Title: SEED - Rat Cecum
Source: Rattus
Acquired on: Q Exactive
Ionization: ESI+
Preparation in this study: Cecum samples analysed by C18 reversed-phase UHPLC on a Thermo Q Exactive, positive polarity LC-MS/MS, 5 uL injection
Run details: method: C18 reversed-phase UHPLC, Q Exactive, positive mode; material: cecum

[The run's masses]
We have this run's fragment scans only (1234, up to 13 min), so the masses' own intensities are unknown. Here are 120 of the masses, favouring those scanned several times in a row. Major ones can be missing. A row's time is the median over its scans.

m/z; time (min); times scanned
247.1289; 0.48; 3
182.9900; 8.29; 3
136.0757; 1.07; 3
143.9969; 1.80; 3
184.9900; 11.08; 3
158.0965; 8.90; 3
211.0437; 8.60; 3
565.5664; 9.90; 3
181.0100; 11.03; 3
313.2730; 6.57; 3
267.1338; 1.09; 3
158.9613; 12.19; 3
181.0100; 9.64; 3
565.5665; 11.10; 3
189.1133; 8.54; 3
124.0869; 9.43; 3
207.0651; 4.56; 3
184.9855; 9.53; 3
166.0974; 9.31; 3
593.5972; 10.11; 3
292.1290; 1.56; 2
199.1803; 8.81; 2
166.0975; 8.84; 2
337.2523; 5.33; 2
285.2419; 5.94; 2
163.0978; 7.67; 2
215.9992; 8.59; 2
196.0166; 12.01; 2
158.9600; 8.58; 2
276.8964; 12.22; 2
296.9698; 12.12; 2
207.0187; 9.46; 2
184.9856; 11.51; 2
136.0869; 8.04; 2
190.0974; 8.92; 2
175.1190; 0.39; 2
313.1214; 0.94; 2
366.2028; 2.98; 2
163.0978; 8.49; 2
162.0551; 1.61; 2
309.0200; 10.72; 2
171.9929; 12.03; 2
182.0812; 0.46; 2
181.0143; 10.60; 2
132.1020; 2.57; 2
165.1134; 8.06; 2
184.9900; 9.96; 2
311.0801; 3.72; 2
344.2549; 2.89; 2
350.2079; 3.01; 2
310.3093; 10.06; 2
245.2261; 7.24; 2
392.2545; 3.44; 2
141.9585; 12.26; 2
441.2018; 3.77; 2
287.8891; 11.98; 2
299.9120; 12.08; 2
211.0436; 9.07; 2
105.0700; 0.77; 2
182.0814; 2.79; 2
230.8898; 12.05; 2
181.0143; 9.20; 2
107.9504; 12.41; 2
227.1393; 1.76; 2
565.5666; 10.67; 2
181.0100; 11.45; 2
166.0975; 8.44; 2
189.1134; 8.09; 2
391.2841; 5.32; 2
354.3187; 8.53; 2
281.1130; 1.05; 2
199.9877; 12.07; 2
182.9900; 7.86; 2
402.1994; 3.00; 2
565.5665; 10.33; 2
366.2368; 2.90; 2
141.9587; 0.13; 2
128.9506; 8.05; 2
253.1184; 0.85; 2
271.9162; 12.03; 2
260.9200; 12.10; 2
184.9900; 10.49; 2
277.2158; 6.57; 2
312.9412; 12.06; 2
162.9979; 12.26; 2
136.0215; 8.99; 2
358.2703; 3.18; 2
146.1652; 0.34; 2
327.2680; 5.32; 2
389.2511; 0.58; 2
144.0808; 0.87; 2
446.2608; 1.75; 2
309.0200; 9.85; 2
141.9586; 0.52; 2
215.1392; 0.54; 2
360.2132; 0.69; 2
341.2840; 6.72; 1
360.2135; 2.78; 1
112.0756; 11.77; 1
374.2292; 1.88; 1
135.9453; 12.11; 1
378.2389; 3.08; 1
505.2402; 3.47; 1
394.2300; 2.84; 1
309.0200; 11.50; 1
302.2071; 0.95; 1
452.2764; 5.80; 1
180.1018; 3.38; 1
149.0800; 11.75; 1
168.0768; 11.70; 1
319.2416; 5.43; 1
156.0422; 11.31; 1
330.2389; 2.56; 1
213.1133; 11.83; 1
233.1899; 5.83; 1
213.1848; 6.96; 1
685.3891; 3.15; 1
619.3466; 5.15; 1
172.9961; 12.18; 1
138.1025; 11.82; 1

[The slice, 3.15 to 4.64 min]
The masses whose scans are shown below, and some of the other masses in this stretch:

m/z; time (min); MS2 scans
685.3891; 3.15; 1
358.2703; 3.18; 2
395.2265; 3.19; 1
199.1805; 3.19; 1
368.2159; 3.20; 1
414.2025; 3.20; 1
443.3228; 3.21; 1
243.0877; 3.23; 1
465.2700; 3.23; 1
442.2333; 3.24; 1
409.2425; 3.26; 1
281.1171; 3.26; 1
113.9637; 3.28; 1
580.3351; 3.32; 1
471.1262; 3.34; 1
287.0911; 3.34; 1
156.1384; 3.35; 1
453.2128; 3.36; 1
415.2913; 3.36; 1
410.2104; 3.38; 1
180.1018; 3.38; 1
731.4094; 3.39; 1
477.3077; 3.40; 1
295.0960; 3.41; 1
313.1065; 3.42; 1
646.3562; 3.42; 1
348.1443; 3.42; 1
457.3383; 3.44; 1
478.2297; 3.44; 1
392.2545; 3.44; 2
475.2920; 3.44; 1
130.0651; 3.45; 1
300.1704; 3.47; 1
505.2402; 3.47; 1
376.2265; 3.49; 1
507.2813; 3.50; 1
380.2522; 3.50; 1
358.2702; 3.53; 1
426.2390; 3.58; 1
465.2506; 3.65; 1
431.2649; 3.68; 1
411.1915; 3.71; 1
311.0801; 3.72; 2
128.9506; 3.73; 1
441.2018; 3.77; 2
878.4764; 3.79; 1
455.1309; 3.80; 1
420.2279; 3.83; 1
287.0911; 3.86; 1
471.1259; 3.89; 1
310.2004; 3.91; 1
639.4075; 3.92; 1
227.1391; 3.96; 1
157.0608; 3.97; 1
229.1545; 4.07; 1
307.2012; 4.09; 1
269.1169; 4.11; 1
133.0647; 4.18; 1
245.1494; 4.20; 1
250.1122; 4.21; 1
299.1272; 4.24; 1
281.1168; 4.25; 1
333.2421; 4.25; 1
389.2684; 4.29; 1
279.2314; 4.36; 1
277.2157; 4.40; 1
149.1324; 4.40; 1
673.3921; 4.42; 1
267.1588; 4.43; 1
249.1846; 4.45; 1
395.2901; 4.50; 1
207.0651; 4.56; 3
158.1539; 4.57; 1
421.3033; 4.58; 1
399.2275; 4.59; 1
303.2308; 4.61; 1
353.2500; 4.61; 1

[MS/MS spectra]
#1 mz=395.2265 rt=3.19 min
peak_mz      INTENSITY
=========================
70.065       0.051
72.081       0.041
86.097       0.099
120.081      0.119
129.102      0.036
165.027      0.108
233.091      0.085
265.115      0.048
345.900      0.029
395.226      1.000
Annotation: Low-mass fragments fit 129.102 C6H13N2O+, 120.081 C8H10N+, 86.097 C5H12N+, 72.081 C4H10N+, 70.065 C4H8N+. Possible markers: 120.081 (phenylalanine immonium), 86.097 (leucine or isoleucine immonium), 70.065 (proline immonium).

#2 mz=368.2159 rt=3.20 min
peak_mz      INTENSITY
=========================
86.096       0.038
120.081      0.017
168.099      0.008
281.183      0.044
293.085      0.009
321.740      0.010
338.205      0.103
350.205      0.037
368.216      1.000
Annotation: Likely formula C16H31N3O5 ([M+Na]+, ion C16H31N3NaO5+). Estimated probability 0.98.
Assigned peaks:
86.096: C5H12N+
120.081: C8H10N+
168.099: C7H15NNaO2+
281.183: C13H26N2NaO3+ (loss of C3H5NO2)
338.205: C15H29N3NaO4+ (loss of CH2O)
350.205: C16H29N3NaO4+ (loss of H2O)
368.216: C16H31N3NaO5+ precursor
Candidates for C16H31N3O5 [M+Na]+, with the chance of each:
0.06 COC(=O)C(CC(C)C)NC(=O)C(CC(C)C)NC(=O)C(N)CO (in silico)
0.06 CCC(C)C(NC(=O)C(N)CO)C(=O)NC(CC(C)C)C(=O)OC (in silico)
0.05 CCC(C)C(NC(=O)C(N)CO)C(=O)NC(C(=O)OC)C(C)CC (in silico)
0.05 CCC(C)C(NC(=O)C(CC(C)C)NC(=O)C(N)CO)C(=O)OC (in silico)
0.78 none of these

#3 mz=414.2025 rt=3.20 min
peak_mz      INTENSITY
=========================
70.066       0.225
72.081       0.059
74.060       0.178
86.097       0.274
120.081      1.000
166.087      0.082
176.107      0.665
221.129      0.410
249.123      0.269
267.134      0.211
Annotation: [M+H]+ of C22H27N3O5; probably Phe-Thr-Phe, CC(O)C(NC(=O)C(N)Cc1ccccc1)C(=O)NC(Cc1ccccc1)C(=O)O or a near isomer. Estimated probability 0.72. Likely class: Polypeptides.
Assigned peaks:
70.066: C4H8N+
72.081: C4H10N+
74.060: C3H8NO+
86.097: C5H12N+
120.081: C8H10N+
166.087: C9H12NO2+
176.107: C11H14NO+
221.129: C12H17N2O2+
249.123: C13H17N2O3+
267.134: C13H19N2O4+

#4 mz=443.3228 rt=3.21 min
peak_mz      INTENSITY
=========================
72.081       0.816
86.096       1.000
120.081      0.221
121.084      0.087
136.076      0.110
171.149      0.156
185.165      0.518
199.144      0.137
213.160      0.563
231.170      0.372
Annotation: Likely formula C22H42N4O5 ([M+H]+, ion C22H43N4O5+). Estimated probability 0.98.
Assigned peaks:
72.081: C4H10N+
86.096: C5H12N+
120.081: C8H10N+
136.076: C8H10NO+
171.149: C9H19N2O+
185.165: C10H21N2O+
199.144: C10H19N2O2+
213.160: C11H21N2O2+
231.170: C11H23N2O3+

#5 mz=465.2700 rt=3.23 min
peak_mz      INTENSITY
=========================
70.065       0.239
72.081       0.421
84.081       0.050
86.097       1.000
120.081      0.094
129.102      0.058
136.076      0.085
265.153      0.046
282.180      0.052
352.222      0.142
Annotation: Likely formula C23H36N4O6 ([M+H]+, ion C23H37N4O6+). Estimated probability 0.92.
Assigned peaks:
70.065: C4H8N+
72.081: C4H10N+
84.081: C5H10N+
86.097: C5H12N+
120.081: C8H10N+
129.102: C6H13N2O+
136.076: C8H10NO+
352.222: C18H30N3O4+

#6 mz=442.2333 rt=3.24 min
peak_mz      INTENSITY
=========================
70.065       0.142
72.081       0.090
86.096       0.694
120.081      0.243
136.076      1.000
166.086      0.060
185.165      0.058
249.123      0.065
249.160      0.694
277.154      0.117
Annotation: Likely formula C24H31N3O5 ([M+H]+, ion C24H32N3O5+). Estimated probability 0.98. Likely class: Carboxylic acids and derivatives.
Assigned peaks:
70.065: C4H8N+
72.081: C4H10N+
86.096: C5H12N+
120.081: C8H10N+
136.076: C8H10NO+
166.086: C9H12NO2+
185.165: C10H21N2O+
249.123: C13H17N2O3+
249.160: C14H21N2O2+
277.154: C15H21N2O3+
Candidates for C24H31N3O5 [M+H]+, with the chance of each:
0.06 Tyr-Leu-Phe, CC(C)CC(NC(=O)C(N)Cc1ccc(O)cc1)C(=O)NC(Cc1ccccc1)C(=O)O
0.05 Tyr-Phe-Leu, CC(C)CC(NC(=O)C(Cc1ccccc1)NC(=O)C(N)Cc1ccc(O)cc1)C(=O)O
0.04 Tyr-Phe-Ile, CCC(C)C(NC(=O)C(Cc1ccccc1)NC(=O)C(N)Cc1ccc(O)cc1)C(=O)O
0.85 none of these

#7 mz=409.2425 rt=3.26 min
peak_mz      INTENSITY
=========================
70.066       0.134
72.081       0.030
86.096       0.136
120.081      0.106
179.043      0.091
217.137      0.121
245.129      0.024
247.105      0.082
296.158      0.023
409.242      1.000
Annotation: Likely formula C18H34N4O5 ([M+Na]+, ion C18H34N4NaO5+). Another ion of the same compound would help confirm this. Estimated probability 0.80.
Assigned peaks:
70.066: C4H8N+
72.081: C4H10N+
86.096: C5H12N+
120.081: C8H10N+
179.043: C6H8N2NaO3+
247.105: C11H16N2NaO3+
296.158: C12H23N3NaO4+
409.242: C18H34N4NaO5+ precursor

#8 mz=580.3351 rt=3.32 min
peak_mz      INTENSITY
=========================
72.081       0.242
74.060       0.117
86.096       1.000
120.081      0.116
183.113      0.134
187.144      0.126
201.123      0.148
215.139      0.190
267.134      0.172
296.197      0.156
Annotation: Low-mass fragments fit 120.081 C8H10N+, 86.096 C5H12N+, 74.060 C3H8NO+, 72.081 C4H10N+. Possible markers: 86.096 (leucine or isoleucine immonium).

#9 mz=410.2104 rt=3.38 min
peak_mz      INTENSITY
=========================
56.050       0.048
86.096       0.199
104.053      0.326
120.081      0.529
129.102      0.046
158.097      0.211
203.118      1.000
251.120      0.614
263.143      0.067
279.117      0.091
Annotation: Likely formula C20H31N3O4S ([M+H]+, ion C20H32N3O4S+). Estimated probability 0.92. Likely class: Polypeptides.
Assigned peaks:
56.050: C3H6N+
86.096: C5H12N+
104.053: C4H10NS+
120.081: C8H10N+
129.102: C6H13N2O+
158.097: C11H12N+
203.118: C12H15N2O+
251.120: C13H19N2OS+
279.117: C14H19N2O2S+

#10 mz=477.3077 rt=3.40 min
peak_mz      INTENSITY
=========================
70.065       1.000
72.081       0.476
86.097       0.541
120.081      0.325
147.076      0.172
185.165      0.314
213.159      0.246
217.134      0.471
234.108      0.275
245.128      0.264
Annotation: Low-mass fragments fit 147.076 C5H11N2O3+, 120.081 C8H10N+, 86.097 C5H12N+, 72.081 C4H10N+, 70.065 C4H8N+. Possible markers: 120.081 (phenylalanine immonium), 86.097 (leucine or isoleucine immonium), 70.065 (proline immonium). Ranked ion formulas (unconfirmed): C25H41N4O5+, score 0.11.

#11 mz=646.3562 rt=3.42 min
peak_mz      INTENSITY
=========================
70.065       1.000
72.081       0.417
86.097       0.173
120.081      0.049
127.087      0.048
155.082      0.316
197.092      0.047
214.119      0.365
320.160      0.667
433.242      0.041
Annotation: Low-mass fragments fit 155.082 C7H11N2O2+, 86.097 C5H12N+, 72.081 C4H10N+, 70.065 C4H8N+. Possible markers: 86.097 (leucine or isoleucine immonium), 70.065 (proline immonium).

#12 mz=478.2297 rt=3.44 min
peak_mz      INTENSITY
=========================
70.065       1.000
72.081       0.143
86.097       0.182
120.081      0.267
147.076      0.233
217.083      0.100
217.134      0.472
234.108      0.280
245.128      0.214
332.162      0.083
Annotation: Likely formula C22H31N5O7 ([M+H]+, ion C22H32N5O7+). Estimated probability 0.99. Likely class: Polypeptides.
Assigned peaks:
70.065: C4H8N+
72.081: C4H10N+
86.097: C5H12N+
120.081: C8H10N+
147.076: C5H11N2O3+
217.083: C8H13N2O5+
217.134: C13H17N2O+
234.108: C8H16N3O5+
245.128: C14H17N2O2+
Candidates for C22H31N5O7 [M+H]+, with the chance of each:
0.22 NC(=O)CCC(NC(=O)C(CO)NC(=O)C(Cc1ccccc1)NC(=O)C1CCCN1)C(=O)O (in silico)
0.78 none of these

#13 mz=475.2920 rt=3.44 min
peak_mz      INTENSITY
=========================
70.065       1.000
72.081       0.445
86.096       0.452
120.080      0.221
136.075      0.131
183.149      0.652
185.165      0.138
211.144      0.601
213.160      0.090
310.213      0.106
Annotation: Likely formula C25H38N4O5 ([M+H]+, ion C25H39N4O5+). Estimated probability 0.95. Likely class: Polypeptides.
Assigned peaks:
70.065: C4H8N+
72.081: C4H10N+
86.096: C5H12N+
120.080: C8H10N+
136.075: C8H10NO+
183.149: C10H19N2O+
185.165: C10H21N2O+
211.144: C11H19N2O2+
213.160: C11H21N2O2+
310.213: C16H28N3O3+
Candidates for C25H38N4O5 [M+H]+, with the chance of each:
0.08 CCC(C)C(NC(=O)C1CCCN1C(=O)C(N)Cc1ccccc1)C(=O)NC(C(=O)O)C(C)C
0.07 CC(C)CC(NC(=O)C1CCCN1C(=O)C(N)Cc1ccccc1)C(=O)NC(C(=O)O)C(C)C (in silico)
0.85 none of these

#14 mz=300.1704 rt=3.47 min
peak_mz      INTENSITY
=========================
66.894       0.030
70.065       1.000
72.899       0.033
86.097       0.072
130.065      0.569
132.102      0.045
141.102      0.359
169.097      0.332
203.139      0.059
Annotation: Ion formula probably C17H22N3O2+. Estimated probability 0.88.
Assigned peaks:
70.065: C4H8N+
86.097: C5H12N+
130.065: C9H8N+
132.102: C6H14NO2+
141.102: C7H13N2O+
169.097: C8H13N2O2+

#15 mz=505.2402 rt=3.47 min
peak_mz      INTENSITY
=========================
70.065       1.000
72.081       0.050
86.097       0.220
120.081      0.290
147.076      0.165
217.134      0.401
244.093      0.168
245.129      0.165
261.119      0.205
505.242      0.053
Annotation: Likely formula C23H32N6O7 ([M+H]+, ion C23H33N6O7+). Estimated probability 0.98. Likely class: Polypeptides.
Assigned peaks:
70.065: C4H8N+
72.081: C4H10N+
86.097: C5H12N+
120.081: C8H10N+
147.076: C5H11N2O3+
217.134: C13H17N2O+
244.093: C9H14N3O5+
245.129: C14H17N2O2+
261.119: C9H17N4O5+
505.242: C23H33N6O7+ precursor
Candidates for C23H32N6O7 [M+H]+, with the chance of each:
0.22 NC(=O)CCC(NC(=O)C(CC(N)=O)NC(=O)C(Cc1ccccc1)NC(=O)C1CCCN1)C(=O)O (in silico)
0.78 none of these

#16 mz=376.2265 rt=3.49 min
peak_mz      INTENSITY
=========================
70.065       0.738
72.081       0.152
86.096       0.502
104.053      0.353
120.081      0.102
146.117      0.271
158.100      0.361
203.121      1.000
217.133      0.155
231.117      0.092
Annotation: Likely formula C17H33N3O4S ([M+H]+, ion C17H34N3O4S+). Estimated probability 0.92. Likely class: Carboxylic acids and derivatives.
Assigned peaks:
70.065: C4H8N+
72.081: C4H10N+
86.096: C5H12N+
104.053: C4H10NS+
120.081: C8H10N+
146.117: C7H16NO2+
158.100: C8H16NS+
203.121: C9H19N2OS+
231.117: C10H19N2O2S+

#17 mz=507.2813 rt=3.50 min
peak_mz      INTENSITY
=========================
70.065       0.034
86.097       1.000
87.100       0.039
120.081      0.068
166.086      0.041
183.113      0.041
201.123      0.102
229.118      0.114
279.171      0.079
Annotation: Likely formula C25H38N4O7 ([M+H]+, ion C25H39N4O7+). Estimated probability 0.99. Likely class: Polypeptides.
Assigned peaks:
86.097: C5H12N+
120.081: C8H10N+
166.086: C9H12NO2+
183.113: C9H15N2O2+
201.123: C9H17N2O3+
229.118: C10H17N2O4+
279.171: C15H23N2O3+

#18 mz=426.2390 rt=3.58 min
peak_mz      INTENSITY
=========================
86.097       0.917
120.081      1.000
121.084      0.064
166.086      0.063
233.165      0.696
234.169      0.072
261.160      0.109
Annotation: Likely formula C24H31N3O4 ([M+H]+, ion C24H32N3O4+). Estimated probability 1.00. Likely class: Polypeptides.
Assigned peaks:
86.097: C5H12N+
120.081: C8H10N+
166.086: C9H12NO2+
233.165: C14H21N2O+
261.160: C15H21N2O2+
Candidates for C24H31N3O4 [M+H]+, with the chance of each:
0.25 Phe-Leu-Phe, CC(C)CC(NC(=O)C(N)Cc1ccccc1)C(=O)NC(Cc1ccccc1)C(=O)O
0.14 Leu-Phe-Phe, CC(C)CC(N)C(=O)NC(Cc1ccccc1)C(=O)NC(Cc1ccccc1)C(=O)O
0.04 Phe-Phe-Leu, CC(C)CC(NC(=O)C(Cc1ccccc1)NC(=O)C(N)Cc1ccccc1)C(=O)O
0.03 Phe-Ile-Phe, CCC(C)C(NC(=O)C(N)Cc1ccccc1)C(=O)NC(Cc1ccccc1)C(=O)O
0.54 none of these

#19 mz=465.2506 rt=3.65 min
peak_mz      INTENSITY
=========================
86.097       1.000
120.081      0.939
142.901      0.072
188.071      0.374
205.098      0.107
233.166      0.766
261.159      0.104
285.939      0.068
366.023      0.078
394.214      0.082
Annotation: Likely formula C26H32N4O4 ([M+H]+, ion C26H33N4O4+). Estimated probability 0.99.
Assigned peaks:
86.097: C5H12N+
120.081: C8H10N+
188.071: C11H10NO2+
205.098: C11H13N2O2+
233.166: C14H21N2O+
261.159: C15H21N2O2+

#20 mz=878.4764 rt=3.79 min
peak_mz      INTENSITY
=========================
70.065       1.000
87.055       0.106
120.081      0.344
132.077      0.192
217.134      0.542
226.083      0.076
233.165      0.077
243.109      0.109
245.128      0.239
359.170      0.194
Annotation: Likely formula C44H63N9O10 ([M+H]+, ion C44H64N9O10+). Estimated probability 0.91.
Assigned peaks:
70.065: C4H8N+
87.055: C3H7N2O+
120.081: C8H10N+
132.077: C4H10N3O2+
217.134: C13H17N2O+
226.083: C10H8N7+
233.165: C14H21N2O+
243.109: C9H15N4O4+
245.128: C14H17N2O2+

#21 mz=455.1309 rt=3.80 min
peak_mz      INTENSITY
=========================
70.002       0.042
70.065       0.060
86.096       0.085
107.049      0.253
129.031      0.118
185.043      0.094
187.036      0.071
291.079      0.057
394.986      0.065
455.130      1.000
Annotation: Low-mass fragments fit 107.049 C7H7O+, 86.096 C5H12N+, 70.065 C4H8N+. Possible markers: 86.096 (leucine or isoleucine immonium), 70.065 (proline immonium).

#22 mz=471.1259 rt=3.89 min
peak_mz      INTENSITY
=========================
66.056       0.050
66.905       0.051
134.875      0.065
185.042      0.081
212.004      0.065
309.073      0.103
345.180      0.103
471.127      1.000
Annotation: Ion formula C22H24NaO10+; adduct and structure open.

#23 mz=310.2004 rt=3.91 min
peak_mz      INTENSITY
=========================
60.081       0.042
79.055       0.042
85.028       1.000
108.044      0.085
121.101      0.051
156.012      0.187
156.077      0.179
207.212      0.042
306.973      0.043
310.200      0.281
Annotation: Ion formula C17H28NO4+; adduct and structure open. Estimated probability 0.94. Likely class: Fatty Acyls.
Assigned peaks:
60.081: C3H10N+
79.055: C6H7+
85.028: C4H5O2+
108.044: C6H6NO+
121.101: C9H13+
310.200: C17H28NO4+ precursor

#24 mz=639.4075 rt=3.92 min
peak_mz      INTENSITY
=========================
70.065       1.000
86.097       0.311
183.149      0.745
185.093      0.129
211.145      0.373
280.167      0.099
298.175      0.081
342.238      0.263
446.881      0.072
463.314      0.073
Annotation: Likely formula C31H54N6O8 ([M+H]+, ion C31H55N6O8+). Estimated probability 0.98. Likely class: Polypeptides.
Assigned peaks:
70.065: C4H8N+
86.097: C5H12N+
183.149: C10H19N2O+
185.093: C8H13N2O3+
211.145: C11H19N2O2+
298.175: C14H24N3O4+

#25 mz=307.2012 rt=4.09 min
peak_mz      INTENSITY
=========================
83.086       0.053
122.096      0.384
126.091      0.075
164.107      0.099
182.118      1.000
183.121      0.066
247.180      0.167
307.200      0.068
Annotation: Ion formula probably C17H27N2O3+. Estimated probability 0.51.
Assigned peaks:
83.086: C6H11+
122.096: C8H12N+
126.091: C7H12NO+
164.107: C10H14NO+
182.118: C10H16NO2+
247.180: C15H23N2O+ (loss of C2H4O2)
307.200: C17H27N2O3+ precursor

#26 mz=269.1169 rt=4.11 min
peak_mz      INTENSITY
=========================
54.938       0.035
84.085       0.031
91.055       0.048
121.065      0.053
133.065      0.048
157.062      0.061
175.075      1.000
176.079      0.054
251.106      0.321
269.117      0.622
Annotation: Ion formula C17H17O3+; adduct and structure open. Estimated probability 1.00.
Assigned peaks:
91.055: C7H7+
121.065: C8H9O+
133.065: C9H9O+
175.075: C11H11O2+ (loss of C6H6O)
251.106: C17H15O2+ (loss of H2O)
269.117: C17H17O3+ precursor

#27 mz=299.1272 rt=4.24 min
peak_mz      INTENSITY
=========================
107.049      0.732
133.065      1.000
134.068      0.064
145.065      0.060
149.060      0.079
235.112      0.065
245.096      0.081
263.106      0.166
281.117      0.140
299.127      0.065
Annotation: Enterolactone, C18H18O4, [M+H]+, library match (level 2). SMILES O=C1OCC(Cc2cccc(O)c2)C1Cc1cccc(O)c1. Compound class: Lignans, neolignans and related compounds / Furanoid lignans.
Assigned peaks:
107.049: C7H7O+ from *Cc1cccc(O)c1
133.065: C9H9O+
145.065: C10H9O+
149.060: C9H9O2+
235.112: C17H15O+ (loss of CH2O2 + H2O)
245.096: C18H13O+ (loss of 3 H2O)
263.106: C18H15O2+ (loss of 2 H2O)
281.117: C18H17O3+ (loss of H2O)
299.127: C18H19O4+ precursor

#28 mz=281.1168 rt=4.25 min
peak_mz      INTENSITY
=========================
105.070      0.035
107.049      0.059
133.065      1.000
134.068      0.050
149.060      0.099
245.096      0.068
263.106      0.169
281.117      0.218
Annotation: Comes out with scan 27, and the two masses fit one molecule, C18H18O4, as [M+H]+ there and [M+H-H2O]+ here. The ion is then C18H17O3+.
Assigned peaks:
107.049: C7H7O+
133.065: C9H9O+
149.060: C9H9O2+
245.096: C18H13O+ (loss of 2 H2O)
263.106: C18H15O2+ (loss of H2O)
281.117: C18H17O3+ precursor

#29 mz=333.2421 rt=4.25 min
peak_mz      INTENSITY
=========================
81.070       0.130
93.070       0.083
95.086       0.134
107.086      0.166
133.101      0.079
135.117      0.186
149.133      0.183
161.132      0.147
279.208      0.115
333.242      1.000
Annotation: Likely formula C21H32O3 ([M+H]+, ion C21H33O3+). Estimated probability 0.91. Likely class: Steroids and steroid derivatives.
Assigned peaks:
81.070: C6H9+
93.070: C7H9+
95.086: C7H11+
107.086: C8H11+
133.101: C10H13+
135.117: C10H15+
149.133: C11H17+
161.132: C12H17+
333.242: C21H33O3+ precursor
Candidates for C21H32O3 [M+H]+, with the chance of each:
0.10 CC12CCC3C(CCC4CC(O)CCC43C)C1CC=C2C(=O)CO (in silico)
0.07 Alfaxalone, CC(=O)C1CCC2C3CCC4CC(O)CCC4(C)C3C(=O)CC12C
0.06 CC(=O)C1=CC(O)C2C3CCC4CC(O)CCC4(C)C3CCC12C
0.04 CC(=O)C1CC2C3CCC4CC(O)CCC4(C)C3CCC2(C)C1=O
0.03 CC(=O)C12OC1CC1C3CCC4CC(O)CCC4(C)C3CCC12C
0.70 none of these

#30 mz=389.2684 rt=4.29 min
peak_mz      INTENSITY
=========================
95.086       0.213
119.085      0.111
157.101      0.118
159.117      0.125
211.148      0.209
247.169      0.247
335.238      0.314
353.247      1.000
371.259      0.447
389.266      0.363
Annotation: Ion formula C24H37O4+; adduct and structure open. Estimated probability 1.00.
Assigned peaks:
95.086: C7H11+
119.085: C9H11+
157.101: C12H13+
159.117: C12H15+
211.148: C16H19+
247.169: C16H23O2+
335.238: C24H31O+ (loss of 3 H2O)
353.247: C24H33O2+ (loss of 2 H2O)
371.259: C24H35O3+ (loss of H2O)
389.266: C24H37O4+ precursor

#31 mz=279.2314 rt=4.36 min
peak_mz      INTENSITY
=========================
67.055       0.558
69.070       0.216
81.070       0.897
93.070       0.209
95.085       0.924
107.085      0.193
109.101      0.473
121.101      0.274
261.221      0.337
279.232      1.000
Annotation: Ion formula C18H31O2+; adduct and structure open. Estimated probability 1.00. Likely class: Fatty Acyls.
Assigned peaks:
67.055: C5H7+
69.070: C5H9+
81.070: C6H9+
93.070: C7H9+
95.085: C7H11+
107.085: C8H11+
109.101: C8H13+
121.101: C9H13+
261.221: C18H29O+ (loss of H2O)
279.232: C18H31O2+ precursor

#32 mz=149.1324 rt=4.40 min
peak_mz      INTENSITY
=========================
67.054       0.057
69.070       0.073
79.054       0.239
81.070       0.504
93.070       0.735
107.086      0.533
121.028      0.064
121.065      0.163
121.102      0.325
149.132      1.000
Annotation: Ion formula C11H17+; adduct and structure open. Estimated probability 1.00.
Assigned peaks:
67.054: C5H7+ (loss of C6H10)
69.070: C5H9+ (loss of C6H8)
79.054: C6H7+ (loss of C5H10)
81.070: C6H9+ (loss of C5H8)
93.070: C7H9+ (loss of C4H8)
107.086: C8H11+ (loss of C3H6)
121.102: C9H13+ (loss of C2H4)
149.132: C11H17+ precursor

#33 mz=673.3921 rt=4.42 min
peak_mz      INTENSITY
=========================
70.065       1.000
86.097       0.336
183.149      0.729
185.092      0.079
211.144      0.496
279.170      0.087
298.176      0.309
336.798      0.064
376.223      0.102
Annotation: Likely formula C34H52N6O8 ([M+H]+, ion C34H53N6O8+). Estimated probability 0.98.
Assigned peaks:
70.065: C4H8N+
86.097: C5H12N+
183.149: C10H19N2O+
185.092: C8H13N2O3+
211.144: C11H19N2O2+
279.170: C15H23N2O3+
298.176: C14H24N3O4+
376.223: C20H30N3O4+

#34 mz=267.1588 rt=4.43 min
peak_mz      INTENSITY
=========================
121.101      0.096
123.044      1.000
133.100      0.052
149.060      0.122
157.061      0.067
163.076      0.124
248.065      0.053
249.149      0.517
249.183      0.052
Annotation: Ion formula C15H23O4+; adduct and structure open. Estimated probability 1.00.
Assigned peaks:
121.101: C9H13+
123.044: C7H7O2+
149.060: C9H9O2+
163.076: C10H11O2+
249.149: C15H21O3+ (loss of H2O)

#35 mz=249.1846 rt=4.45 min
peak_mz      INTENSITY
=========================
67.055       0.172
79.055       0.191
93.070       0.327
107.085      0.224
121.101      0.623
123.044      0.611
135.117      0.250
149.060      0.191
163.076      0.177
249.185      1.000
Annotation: Ion formula C16H25O2+; adduct and structure open. Estimated probability 1.00.
Assigned peaks:
67.055: C5H7+
79.055: C6H7+
93.070: C7H9+
107.085: C8H11+
121.101: C9H13+
123.044: C7H7O2+
135.117: C10H15+
149.060: C9H9O2+
163.076: C10H11O2+ (loss of C6H14)
249.185: C16H25O2+ precursor

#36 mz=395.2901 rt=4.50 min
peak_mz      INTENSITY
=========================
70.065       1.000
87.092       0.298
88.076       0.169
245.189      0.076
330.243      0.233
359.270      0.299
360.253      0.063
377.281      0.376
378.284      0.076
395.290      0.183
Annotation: Likely formula C22H38N2O4 ([M+H]+, ion C22H39N2O4+). Estimated probability 0.82.
Assigned peaks:
70.065: C4H8N+
87.092: C4H11N2+
88.076: C4H10NO+
245.189: C17H25O+
330.243: C21H32NO2+
359.270: C22H35N2O2+ (loss of 2 H2O)
360.253: C22H34NO3+ (loss of H2O + NH3)
377.281: C22H37N2O3+ (loss of H2O)
395.290: C22H39N2O4+ precursor

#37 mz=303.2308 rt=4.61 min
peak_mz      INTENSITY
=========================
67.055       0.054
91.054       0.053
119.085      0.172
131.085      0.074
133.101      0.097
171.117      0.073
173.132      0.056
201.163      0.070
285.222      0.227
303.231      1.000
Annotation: Ion formula C20H31O2+; adduct and structure open. Estimated probability 0.94.
Assigned peaks:
67.055: C5H7+
91.054: C7H7+
119.085: C9H11+
131.085: C10H11+
133.101: C10H13+
171.117: C13H15+
173.132: C13H17+
285.222: C20H29O+ (loss of H2O)
303.231: C20H31O2+ precursor
Candidates for C20H30O2 [M+H]+, with the chance of each:
0.12 Mibolerone, CC1CC2=CC(=O)CCC2C2CCC3(C)C(CCC3(C)O)C12
0.88 none of these

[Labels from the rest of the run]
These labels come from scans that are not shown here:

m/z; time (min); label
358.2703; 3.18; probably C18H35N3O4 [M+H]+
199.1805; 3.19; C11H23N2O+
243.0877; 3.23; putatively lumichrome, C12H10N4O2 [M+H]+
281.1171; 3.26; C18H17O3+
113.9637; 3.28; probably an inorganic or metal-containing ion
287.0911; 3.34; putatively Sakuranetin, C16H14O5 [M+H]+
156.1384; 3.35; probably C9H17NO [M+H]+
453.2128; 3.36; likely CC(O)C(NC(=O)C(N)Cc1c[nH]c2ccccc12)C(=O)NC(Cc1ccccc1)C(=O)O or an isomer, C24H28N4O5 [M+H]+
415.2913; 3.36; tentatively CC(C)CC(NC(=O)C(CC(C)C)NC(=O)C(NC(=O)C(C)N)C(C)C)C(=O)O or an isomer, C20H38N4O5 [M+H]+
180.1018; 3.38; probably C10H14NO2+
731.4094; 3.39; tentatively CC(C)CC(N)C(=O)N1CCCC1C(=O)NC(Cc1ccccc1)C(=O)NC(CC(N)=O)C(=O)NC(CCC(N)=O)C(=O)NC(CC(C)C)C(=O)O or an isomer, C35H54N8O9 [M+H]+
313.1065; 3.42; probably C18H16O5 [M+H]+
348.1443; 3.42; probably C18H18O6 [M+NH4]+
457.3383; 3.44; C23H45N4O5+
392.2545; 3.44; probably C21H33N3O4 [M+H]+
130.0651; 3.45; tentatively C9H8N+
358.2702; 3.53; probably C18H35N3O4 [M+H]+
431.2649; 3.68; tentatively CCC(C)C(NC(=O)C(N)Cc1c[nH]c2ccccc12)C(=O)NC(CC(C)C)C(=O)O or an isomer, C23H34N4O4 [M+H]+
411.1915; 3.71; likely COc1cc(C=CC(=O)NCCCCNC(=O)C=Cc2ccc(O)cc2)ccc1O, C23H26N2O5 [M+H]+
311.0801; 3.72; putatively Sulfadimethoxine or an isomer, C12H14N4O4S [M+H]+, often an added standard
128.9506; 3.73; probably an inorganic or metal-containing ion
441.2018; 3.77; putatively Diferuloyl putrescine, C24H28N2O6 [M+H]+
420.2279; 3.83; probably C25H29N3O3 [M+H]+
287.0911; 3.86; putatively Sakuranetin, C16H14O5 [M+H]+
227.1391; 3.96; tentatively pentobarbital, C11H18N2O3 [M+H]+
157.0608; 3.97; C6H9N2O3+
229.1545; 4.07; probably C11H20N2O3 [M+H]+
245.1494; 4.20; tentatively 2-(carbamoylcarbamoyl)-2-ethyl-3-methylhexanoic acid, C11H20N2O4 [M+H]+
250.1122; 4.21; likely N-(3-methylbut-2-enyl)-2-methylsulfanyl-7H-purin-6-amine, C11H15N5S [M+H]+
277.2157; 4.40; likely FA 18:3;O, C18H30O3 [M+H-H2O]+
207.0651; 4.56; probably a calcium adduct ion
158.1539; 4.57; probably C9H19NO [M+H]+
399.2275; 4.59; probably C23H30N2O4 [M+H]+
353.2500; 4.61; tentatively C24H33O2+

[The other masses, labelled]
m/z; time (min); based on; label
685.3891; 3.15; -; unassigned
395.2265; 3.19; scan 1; unassigned
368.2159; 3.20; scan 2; probably C16H31N3O5 [M+Na]+
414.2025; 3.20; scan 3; likely Phe-Thr-Phe or an isomer, C22H27N3O5 [M+H]+
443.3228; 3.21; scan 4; probably C22H42N4O5 [M+H]+
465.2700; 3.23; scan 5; probably C23H36N4O6 [M+H]+
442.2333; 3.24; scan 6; probably C24H31N3O5 [M+H]+
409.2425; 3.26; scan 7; probably C18H34N4O5 [M+Na]+
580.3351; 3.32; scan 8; unassigned
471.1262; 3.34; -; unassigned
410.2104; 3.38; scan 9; probably C20H31N3O4S [M+H]+
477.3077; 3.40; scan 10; unassigned
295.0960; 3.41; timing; probably [M+H-H2O]+ of the molecule that gives 313.1065 (C18H16O5)
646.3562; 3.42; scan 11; unassigned
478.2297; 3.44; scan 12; probably C22H31N5O7 [M+H]+
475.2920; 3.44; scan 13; probably C25H38N4O5 [M+H]+
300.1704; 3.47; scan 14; tentatively C17H22N3O2+
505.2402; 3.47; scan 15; probably C23H32N6O7 [M+H]+
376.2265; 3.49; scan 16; probably C17H33N3O4S [M+H]+
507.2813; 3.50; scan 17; probably C25H38N4O7 [M+H]+
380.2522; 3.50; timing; probably [M+Na]+ of the molecule that gives 358.2702 (C18H35N3O4)
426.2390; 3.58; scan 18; probably C24H31N3O4 [M+H]+
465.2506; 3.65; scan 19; probably C26H32N4O4 [M+H]+
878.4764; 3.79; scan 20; probably C44H63N9O10 [M+H]+
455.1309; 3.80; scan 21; unassigned
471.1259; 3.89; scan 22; probably C22H24NaO10+
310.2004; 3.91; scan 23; C17H28NO4+
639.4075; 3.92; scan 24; probably C31H54N6O8 [M+H]+
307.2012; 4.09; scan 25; tentatively C17H27N2O3+
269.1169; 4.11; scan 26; C17H17O3+
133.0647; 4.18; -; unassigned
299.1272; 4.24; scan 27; putatively Enterolactone, C18H18O4 [M+H]+
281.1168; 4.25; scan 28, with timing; probably [M+H-H2O]+ of the molecule that gives 299.1272 (putatively Enterolactone)
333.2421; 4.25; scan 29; probably C21H32O3 [M+H]+
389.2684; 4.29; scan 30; C24H37O4+
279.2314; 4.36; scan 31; C18H31O2+
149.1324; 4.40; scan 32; C11H17+
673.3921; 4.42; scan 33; probably C34H52N6O8 [M+H]+
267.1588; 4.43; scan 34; C15H23O4+
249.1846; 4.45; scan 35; C16H25O2+
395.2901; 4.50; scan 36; probably C22H38N2O4 [M+H]+
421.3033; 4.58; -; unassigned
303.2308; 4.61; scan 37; C20H31O2+

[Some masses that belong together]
- At 3.42 min, 2 masses probably come from one molecule, C18H16O5: 313.1065 [M+H]+ and 295.0960 [M+H-H2O]+.
- At 3.53 min, 2 masses probably come from one molecule, C18H35N3O4: 358.2702 [M+H]+ and 380.2522 [M+Na]+.
- At 4.24 min, 2 masses probably come from one molecule, putatively Enterolactone (C18H18O4): 299.1272 [M+H]+ and 281.1168 [M+H-H2O]+.